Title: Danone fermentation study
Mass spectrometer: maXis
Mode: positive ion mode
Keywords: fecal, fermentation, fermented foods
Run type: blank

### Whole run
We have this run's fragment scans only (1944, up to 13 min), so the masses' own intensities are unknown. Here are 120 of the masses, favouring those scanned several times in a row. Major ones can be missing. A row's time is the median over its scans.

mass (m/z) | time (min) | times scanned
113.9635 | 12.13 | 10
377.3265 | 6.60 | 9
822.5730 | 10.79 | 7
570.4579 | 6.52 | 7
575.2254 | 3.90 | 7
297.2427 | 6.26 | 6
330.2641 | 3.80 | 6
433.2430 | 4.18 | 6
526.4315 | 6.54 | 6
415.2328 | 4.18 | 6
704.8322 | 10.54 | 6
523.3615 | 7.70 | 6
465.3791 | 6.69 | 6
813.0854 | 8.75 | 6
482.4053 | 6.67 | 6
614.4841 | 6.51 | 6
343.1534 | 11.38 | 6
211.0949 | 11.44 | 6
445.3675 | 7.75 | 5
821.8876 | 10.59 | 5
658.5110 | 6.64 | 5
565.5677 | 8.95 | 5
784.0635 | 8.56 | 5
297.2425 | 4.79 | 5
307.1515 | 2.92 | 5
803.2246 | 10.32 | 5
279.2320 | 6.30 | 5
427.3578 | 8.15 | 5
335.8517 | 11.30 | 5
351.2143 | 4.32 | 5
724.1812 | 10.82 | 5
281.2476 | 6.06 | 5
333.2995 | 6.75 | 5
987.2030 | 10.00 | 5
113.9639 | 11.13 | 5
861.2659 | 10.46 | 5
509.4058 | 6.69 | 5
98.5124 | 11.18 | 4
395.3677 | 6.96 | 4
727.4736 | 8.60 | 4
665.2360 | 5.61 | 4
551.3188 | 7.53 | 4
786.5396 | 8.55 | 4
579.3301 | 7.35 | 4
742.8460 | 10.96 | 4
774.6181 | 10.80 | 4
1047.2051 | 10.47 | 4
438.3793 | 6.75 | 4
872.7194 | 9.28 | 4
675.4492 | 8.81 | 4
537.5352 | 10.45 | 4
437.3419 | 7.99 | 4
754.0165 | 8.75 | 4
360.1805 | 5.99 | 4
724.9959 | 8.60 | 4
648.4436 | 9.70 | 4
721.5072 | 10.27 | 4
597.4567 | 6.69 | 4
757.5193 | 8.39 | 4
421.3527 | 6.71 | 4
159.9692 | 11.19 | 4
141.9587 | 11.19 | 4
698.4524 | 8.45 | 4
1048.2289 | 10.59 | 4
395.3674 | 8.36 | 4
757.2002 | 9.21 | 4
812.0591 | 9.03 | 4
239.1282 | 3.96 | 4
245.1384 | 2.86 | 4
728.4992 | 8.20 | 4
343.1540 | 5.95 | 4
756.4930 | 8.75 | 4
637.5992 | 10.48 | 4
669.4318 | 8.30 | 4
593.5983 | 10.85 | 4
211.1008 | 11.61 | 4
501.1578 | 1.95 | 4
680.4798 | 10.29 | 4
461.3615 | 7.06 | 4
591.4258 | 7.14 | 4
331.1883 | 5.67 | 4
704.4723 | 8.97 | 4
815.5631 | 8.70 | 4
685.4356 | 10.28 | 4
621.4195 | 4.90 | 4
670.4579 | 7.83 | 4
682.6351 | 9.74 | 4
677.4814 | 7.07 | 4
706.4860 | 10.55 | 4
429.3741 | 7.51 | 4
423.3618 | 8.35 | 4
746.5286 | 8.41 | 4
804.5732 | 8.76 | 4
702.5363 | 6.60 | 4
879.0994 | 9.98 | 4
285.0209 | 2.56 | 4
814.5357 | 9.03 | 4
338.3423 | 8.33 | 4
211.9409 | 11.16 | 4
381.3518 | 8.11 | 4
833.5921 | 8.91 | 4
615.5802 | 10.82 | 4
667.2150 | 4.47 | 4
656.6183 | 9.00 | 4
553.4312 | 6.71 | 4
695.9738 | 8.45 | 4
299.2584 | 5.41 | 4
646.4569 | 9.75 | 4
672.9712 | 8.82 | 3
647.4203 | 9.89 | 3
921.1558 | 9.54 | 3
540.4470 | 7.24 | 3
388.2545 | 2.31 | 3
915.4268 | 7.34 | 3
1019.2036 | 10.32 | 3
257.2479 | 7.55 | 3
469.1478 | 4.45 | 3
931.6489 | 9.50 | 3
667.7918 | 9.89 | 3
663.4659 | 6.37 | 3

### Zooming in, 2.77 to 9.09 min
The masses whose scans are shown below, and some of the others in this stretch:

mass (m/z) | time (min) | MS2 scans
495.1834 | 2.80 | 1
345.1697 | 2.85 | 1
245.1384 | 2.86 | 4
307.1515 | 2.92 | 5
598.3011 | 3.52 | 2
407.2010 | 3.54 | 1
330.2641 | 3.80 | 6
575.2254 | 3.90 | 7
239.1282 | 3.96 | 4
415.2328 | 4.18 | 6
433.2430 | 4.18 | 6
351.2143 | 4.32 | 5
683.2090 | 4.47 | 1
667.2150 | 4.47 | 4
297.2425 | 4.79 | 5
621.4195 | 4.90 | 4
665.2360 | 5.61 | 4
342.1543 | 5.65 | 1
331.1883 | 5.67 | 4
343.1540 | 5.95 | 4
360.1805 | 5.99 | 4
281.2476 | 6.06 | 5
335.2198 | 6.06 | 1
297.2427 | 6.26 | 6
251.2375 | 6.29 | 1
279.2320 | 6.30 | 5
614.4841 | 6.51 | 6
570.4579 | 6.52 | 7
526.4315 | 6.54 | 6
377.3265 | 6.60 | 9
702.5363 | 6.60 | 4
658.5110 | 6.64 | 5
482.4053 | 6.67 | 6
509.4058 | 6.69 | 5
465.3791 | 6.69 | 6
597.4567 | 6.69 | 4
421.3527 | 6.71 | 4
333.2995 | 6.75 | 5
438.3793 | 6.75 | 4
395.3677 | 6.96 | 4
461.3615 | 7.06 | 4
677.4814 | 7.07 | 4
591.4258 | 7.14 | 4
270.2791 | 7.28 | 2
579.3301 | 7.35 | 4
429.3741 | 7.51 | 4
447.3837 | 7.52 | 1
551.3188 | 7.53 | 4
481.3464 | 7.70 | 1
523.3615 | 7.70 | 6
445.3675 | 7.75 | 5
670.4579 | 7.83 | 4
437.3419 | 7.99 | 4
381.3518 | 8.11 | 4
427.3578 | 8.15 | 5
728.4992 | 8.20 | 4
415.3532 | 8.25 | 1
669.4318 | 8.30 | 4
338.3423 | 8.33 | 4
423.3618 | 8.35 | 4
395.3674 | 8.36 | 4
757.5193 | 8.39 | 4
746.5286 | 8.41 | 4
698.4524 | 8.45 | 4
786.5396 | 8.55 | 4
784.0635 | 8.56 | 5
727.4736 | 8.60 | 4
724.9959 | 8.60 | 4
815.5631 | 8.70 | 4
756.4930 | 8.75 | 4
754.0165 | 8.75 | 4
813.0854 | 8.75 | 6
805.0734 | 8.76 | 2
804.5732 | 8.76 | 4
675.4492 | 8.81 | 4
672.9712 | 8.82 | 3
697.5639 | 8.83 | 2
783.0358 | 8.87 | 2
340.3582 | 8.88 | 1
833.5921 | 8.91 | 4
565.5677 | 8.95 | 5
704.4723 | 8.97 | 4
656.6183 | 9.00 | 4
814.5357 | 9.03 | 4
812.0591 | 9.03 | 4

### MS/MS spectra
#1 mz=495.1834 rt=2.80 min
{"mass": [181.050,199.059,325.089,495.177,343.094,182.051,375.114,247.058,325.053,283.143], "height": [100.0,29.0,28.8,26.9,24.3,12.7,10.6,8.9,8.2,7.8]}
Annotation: Tentative composition C22H32NaO11+. (p = 0.82).
Peak assignments:
  181.050 = C9H9O4+
  199.059 = C9H11O5+
  247.058 = C11H12NaO5+
  325.053 = C12H14NaO9+
  325.089 = C13H18NaO8+

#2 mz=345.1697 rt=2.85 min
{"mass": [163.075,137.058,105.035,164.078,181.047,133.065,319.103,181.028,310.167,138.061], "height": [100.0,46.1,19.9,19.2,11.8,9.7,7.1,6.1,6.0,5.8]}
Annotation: Ion formula C20H25O5+; adduct and structure open. (p = 1.00).
Peak assignments:
  133.065 = C9H9O+
  163.075 = C10H11O2+

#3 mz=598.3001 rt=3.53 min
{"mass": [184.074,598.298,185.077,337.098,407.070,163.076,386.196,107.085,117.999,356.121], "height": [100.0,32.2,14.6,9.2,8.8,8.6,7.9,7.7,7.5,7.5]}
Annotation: Fragments with one fitting formula: 107.085 C8H11+.

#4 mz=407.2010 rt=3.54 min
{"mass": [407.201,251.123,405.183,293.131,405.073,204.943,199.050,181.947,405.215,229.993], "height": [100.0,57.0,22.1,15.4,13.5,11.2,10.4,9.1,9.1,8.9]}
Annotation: No confident match or formula.

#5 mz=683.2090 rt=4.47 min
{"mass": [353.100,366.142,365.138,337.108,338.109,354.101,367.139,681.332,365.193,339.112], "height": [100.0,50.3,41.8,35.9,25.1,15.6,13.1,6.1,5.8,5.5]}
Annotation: Ion formula C36H36NaO12+; adduct and structure open. (p = 0.94).
Peak assignments:
  337.108 = C20H17O5+
  338.109 = C27H14+•
  353.100 = C18H18NaO6+
  367.139 = C18H23O8+

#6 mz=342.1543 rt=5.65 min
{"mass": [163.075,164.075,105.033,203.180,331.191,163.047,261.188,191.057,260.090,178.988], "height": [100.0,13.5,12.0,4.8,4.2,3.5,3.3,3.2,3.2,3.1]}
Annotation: Tentative composition C16H24NO7+. (p = 0.60).
Peak assignments:
  105.033 = C7H5O+
  163.075 = C10H11O2+

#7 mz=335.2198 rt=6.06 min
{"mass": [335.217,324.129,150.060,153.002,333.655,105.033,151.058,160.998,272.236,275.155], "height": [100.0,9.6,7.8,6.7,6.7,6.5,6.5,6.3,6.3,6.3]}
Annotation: Tentative composition C18H32NaO4+. This scan alone may not settle the call.

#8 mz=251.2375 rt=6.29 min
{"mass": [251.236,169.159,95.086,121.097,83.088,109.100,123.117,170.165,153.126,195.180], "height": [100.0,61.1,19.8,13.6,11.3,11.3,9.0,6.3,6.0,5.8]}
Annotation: Ion formula C17H31O+; adduct and structure open. (p = 0.93).
Possible structures for C17H30O [M+H]+ (probability):
  12-(2-Cyclopenten-1-yl)-2-dodecanone, CC(=O)CCCCCCCCCCC1C=CCC1: 6%
  6R,7S-epoxy-3Z,9Z-heptadecadiene, CCC=CCC1OC1CC=CCCCCCCC: 5%
  something else: 89%
Peak assignments:
  95.086 = C7H11+
  123.117 = C9H15+
  169.159 = C11H21O+
  251.236 = C17H31O+ precursor

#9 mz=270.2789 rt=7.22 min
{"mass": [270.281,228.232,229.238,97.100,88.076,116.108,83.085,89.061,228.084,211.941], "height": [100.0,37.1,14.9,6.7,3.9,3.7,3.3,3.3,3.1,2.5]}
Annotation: C17H36NO+; most likely C17H35NO as [M+H]+. No structure assigned. (p = 0.95).
Peak assignments:
  83.085 = C6H11+
  88.076 = C4H10NO+
  97.100 = C7H13+
  116.108 = C6H14NO+
  228.232 = C14H30NO+
  270.281 = C17H36NO+ precursor

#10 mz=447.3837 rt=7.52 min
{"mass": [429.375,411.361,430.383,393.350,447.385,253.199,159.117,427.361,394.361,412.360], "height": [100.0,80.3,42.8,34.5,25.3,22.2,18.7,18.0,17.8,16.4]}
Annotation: Ion formula C29H51O3+; adduct and structure open. (p = 0.97).
Peak assignments:
  159.117 = C12H15+
  393.350 = C29H45+
  394.361 = C29H46+•
  411.361 = C29H47O+
  429.375 = C29H49O2+
  447.385 = C29H51O3+ precursor

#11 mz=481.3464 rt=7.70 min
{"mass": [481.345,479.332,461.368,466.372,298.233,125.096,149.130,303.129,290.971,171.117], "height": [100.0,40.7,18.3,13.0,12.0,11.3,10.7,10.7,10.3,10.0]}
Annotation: Fragments with one fitting formula: 171.117 C13H15+.

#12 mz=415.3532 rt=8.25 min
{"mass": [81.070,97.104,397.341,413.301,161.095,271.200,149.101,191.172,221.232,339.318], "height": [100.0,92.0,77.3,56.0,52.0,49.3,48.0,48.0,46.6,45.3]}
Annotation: Neutral losses: H2O to 397.341. Fragments with one fitting formula: 81.070 C6H9+.

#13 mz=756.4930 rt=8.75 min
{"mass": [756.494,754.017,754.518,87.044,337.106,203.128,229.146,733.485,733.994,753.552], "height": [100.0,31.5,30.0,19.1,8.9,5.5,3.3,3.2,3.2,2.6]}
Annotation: Tentative composition C40H70NO12+. This scan alone may not settle the call.

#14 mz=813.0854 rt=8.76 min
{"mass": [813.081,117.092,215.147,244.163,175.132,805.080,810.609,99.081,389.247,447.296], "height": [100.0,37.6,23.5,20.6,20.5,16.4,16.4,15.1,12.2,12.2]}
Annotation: Fragments with one fitting formula: 117.092 C6H13O2+, 99.081 C6H11O+.

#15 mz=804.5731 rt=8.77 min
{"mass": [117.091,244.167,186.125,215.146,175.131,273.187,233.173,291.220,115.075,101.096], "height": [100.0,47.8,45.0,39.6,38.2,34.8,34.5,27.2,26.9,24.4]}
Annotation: Fragments with one fitting formula: 117.091 C6H13O2+.

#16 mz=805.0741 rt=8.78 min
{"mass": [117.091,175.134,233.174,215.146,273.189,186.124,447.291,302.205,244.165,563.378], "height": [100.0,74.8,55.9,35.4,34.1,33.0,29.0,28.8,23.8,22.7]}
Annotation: Unassigned.

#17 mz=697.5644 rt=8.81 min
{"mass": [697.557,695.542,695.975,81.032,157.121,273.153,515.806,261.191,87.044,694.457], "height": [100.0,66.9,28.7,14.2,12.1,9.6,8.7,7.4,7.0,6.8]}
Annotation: Fragments with one fitting formula: 87.044 C4H7O2+.

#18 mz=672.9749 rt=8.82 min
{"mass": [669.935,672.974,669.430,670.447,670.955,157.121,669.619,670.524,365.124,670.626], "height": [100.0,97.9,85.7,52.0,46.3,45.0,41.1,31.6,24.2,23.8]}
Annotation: Not annotated.

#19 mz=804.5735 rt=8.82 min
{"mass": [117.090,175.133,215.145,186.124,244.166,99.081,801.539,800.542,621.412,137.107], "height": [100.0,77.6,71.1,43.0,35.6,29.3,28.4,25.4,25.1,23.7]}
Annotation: Fragments with one fitting formula: 137.107 C8H13N2+.

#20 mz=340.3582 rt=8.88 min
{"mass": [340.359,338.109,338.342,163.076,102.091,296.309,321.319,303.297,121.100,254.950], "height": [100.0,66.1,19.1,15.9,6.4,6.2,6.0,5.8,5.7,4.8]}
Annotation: Tentative composition C22H46NO+.

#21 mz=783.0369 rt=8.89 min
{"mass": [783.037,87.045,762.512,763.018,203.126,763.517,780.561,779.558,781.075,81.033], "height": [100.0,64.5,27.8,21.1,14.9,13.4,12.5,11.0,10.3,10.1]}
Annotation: Fragments with one fitting formula: 87.045 C4H7O2+.

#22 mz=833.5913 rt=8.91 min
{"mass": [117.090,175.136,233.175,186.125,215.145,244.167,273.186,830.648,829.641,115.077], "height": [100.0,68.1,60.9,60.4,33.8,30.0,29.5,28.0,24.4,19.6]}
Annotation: Not annotated.

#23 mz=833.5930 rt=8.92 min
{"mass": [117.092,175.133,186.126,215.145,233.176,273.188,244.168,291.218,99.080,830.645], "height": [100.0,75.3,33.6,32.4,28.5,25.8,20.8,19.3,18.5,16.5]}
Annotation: Fragments with one fitting formula: 117.092 C6H13O2+.

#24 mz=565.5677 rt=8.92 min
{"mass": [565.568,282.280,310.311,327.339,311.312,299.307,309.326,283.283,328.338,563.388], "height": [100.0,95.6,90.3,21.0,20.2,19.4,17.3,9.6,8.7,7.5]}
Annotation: [M+H]+ of C36H72N2O2; probably N-[2-(hexadecanoylamino)ethyl]octadecanamide, CCCCCCCCCCCCCCCCCC(=O)NCCNC(=O)CCCCCCCCCCCCCCC or a near isomer. (p = 0.71). Likely class: Fatty Acyls. This scan alone may not settle the call.
Peak assignments:
  282.280 = C18H36NO+
  299.307 = C18H39N2O+
  309.326 = C20H41N2+
  310.311 = C20H40NO+
  565.568 = C36H73N2O2+ precursor

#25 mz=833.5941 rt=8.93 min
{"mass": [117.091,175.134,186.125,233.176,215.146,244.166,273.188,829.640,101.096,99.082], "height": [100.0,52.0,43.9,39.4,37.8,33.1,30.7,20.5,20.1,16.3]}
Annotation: Fragments with one fitting formula: 117.091 C6H13O2+.

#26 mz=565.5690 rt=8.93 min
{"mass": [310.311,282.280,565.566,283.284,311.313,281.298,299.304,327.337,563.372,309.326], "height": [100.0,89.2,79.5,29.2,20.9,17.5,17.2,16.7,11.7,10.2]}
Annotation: [M+H]+ of C36H72N2O2; probably N-[2-(hexadecanoylamino)ethyl]octadecanamide, CCCCCCCCCCCCCCCCCC(=O)NCCNC(=O)CCCCCCCCCCCCCCC or a near isomer. This scan alone may not settle the call. (p = 0.70).
Peak assignments:
  282.280 = C18H36NO+
  299.304 = C18H39N2O+
  309.326 = C20H41N2+
  310.311 = C20H40NO+
  327.337 = C20H43N2O+
  565.566 = C36H73N2O2+ precursor

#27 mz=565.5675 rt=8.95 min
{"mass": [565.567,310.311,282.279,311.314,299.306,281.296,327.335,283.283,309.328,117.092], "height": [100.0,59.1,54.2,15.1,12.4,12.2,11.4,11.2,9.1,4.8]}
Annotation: [M+H]+ of C36H72N2O2; probably N-[2-(hexadecanoylamino)ethyl]octadecanamide, CCCCCCCCCCCCCCCCCC(=O)NCCNC(=O)CCCCCCCCCCCCCCC or a near isomer. This scan alone may not settle the call. (p = 0.74).
Peak assignments:
  281.296 = C18H37N2+
  282.279 = C18H36NO+
  299.306 = C18H39N2O+
  310.311 = C20H40NO+
  327.335 = C20H43N2O+
  565.567 = C36H73N2O2+ precursor

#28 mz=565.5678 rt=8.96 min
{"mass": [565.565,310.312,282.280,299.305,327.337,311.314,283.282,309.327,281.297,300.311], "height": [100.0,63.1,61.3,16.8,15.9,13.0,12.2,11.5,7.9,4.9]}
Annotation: Tentatively N-[2-(hexadecanoylamino)ethyl]octadecanamide, CCCCCCCCCCCCCCCCCC(=O)NCCNC(=O)CCCCCCCCCCCCCCC or a related isomer (C36H72N2O2, [M+H]+). This scan alone may not settle the call. (p = 0.70).
Peak assignments:
  282.280 = C18H36NO+
  299.305 = C18H39N2O+
  309.327 = C20H41N2+
  310.312 = C20H40NO+
  327.337 = C20H43N2O+
  565.565 = C36H73N2O2+ precursor

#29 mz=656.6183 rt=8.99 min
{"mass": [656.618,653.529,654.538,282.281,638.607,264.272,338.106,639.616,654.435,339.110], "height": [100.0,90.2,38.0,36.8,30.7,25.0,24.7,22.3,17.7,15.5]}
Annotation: Tentative composition C40H82NO5+.

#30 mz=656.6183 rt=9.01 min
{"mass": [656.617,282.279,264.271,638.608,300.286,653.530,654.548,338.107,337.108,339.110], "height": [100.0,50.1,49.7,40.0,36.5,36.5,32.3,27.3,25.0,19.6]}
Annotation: C40H82NO5+; most likely C40H81NO5 as [M+H]+. No structure assigned.

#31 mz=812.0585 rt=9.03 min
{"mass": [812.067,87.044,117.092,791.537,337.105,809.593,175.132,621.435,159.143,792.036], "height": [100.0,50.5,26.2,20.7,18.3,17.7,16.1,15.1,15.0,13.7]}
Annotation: Fragments with one fitting formula: 117.092 C6H13O2+, 87.044 C4H7O2+.

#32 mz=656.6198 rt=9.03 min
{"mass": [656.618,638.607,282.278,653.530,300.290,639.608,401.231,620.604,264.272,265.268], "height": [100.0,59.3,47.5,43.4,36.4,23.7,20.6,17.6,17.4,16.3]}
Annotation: C40H82NO5+; most likely C40H81NO5 as [M+H]+. No structure assigned.

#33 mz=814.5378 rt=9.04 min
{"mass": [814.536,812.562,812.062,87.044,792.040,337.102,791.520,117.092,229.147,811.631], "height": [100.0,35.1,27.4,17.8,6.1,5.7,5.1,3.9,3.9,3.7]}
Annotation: Fragments with one fitting formula: 117.092 C6H13O2+, 87.044 C4H7O2+.

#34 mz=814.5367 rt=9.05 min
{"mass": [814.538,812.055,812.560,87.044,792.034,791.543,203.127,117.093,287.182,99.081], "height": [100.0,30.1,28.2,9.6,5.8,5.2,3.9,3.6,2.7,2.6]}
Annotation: Fragments with one fitting formula: 99.081 C6H11O+, 87.044 C4H7O2+.

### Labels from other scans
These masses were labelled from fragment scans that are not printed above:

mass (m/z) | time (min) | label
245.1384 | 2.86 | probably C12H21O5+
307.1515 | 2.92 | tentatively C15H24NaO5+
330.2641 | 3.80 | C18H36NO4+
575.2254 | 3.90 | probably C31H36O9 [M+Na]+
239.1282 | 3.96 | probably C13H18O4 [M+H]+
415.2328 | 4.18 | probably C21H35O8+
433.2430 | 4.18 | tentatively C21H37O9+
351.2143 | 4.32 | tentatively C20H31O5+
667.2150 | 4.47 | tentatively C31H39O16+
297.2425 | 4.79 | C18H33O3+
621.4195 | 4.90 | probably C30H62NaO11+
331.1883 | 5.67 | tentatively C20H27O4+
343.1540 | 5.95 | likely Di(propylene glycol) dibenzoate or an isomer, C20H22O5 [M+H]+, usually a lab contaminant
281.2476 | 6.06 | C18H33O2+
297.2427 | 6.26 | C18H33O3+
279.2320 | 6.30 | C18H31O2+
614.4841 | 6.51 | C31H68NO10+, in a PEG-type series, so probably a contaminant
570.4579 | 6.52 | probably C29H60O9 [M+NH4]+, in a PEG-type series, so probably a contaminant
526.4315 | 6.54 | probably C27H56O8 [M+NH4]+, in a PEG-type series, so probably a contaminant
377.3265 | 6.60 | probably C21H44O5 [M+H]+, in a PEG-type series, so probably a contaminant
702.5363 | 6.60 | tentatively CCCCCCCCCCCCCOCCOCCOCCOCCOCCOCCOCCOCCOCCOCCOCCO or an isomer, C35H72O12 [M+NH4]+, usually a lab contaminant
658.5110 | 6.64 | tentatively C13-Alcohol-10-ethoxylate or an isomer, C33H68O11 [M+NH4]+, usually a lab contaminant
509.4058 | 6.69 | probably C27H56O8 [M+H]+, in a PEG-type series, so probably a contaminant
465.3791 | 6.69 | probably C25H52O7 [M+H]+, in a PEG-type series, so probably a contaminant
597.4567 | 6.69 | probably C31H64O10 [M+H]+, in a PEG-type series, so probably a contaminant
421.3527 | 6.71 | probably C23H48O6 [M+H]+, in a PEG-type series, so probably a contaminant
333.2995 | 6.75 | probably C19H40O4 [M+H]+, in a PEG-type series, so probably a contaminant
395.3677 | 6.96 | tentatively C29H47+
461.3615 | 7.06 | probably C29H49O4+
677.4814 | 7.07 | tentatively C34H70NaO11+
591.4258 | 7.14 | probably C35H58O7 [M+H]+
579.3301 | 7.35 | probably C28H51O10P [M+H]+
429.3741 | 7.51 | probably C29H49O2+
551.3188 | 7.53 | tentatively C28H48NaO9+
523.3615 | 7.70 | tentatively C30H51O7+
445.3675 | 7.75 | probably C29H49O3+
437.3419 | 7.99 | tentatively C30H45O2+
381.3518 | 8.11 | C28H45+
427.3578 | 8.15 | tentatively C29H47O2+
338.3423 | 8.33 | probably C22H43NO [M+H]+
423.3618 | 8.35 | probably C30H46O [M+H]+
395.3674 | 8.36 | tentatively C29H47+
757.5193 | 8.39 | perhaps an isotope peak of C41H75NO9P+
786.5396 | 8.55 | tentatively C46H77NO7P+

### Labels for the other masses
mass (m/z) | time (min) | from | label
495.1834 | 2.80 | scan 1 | tentatively C22H32NaO11+
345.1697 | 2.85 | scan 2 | C20H25O5+
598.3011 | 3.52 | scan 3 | not assigned
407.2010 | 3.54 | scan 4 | not assigned
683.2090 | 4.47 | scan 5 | C36H36NaO12+
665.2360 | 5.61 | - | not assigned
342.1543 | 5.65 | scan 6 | tentatively C16H24NO7+
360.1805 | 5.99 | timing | probably [M+NH4]+ of the molecule that gives 343.1540 (likely Di(propylene glycol) dibenzoate or an isomer), usually a lab contaminant
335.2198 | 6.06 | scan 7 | tentatively C18H32NaO4+
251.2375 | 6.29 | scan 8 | C17H31O+
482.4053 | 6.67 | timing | probably [M+NH4]+ of the molecule that gives 465.3791 (C25H52O7), in a PEG-type series, so probably a contaminant
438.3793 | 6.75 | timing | probably [M+NH4]+ of the molecule that gives 421.3527 (C23H48O6), in a PEG-type series, so probably a contaminant
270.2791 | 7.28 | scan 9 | probably C17H35NO [M+H]+
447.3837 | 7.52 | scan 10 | C29H51O3+
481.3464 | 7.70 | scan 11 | not assigned
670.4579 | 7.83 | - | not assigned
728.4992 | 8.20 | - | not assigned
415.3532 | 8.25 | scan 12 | not assigned
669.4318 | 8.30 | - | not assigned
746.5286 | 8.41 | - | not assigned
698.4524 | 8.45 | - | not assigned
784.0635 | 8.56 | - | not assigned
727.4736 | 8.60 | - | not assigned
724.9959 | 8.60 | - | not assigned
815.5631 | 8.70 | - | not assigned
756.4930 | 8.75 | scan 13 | tentatively C40H70NO12+
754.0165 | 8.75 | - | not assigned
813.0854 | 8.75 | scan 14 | not assigned
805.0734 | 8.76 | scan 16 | not assigned
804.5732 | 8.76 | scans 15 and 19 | not assigned
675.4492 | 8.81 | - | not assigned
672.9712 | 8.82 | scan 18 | not assigned
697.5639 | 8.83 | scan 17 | not assigned
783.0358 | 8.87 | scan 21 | not assigned
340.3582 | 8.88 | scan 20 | tentatively C22H46NO+
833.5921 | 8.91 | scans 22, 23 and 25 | not assigned
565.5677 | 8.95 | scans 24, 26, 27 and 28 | likely N-[2-(hexadecanoylamino)ethyl]octadecanamide or an isomer, C36H72N2O2 [M+H]+, usually a lab contaminant
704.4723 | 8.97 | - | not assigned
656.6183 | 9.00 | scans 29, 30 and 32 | probably C40H81NO5 [M+H]+
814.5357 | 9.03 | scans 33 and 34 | not assigned
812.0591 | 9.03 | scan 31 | not assigned

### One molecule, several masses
- At 5.95 min, 2 masses probably come from one molecule, likely Di(propylene glycol) dibenzoate or an isomer (C20H22O5), usually a lab contaminant: 343.1540 [M+H]+ and 360.1805 [M+NH4]+.
- At 6.69 min, 2 masses probably come from one molecule, C25H52O7, in a PEG-type series, so probably a contaminant: 465.3791 [M+H]+ and 482.4053 [M+NH4]+.
- At 6.71 min, 2 masses probably come from one molecule, C23H48O6, in a PEG-type series, so probably a contaminant: 421.3527 [M+H]+ and 438.3793 [M+NH4]+.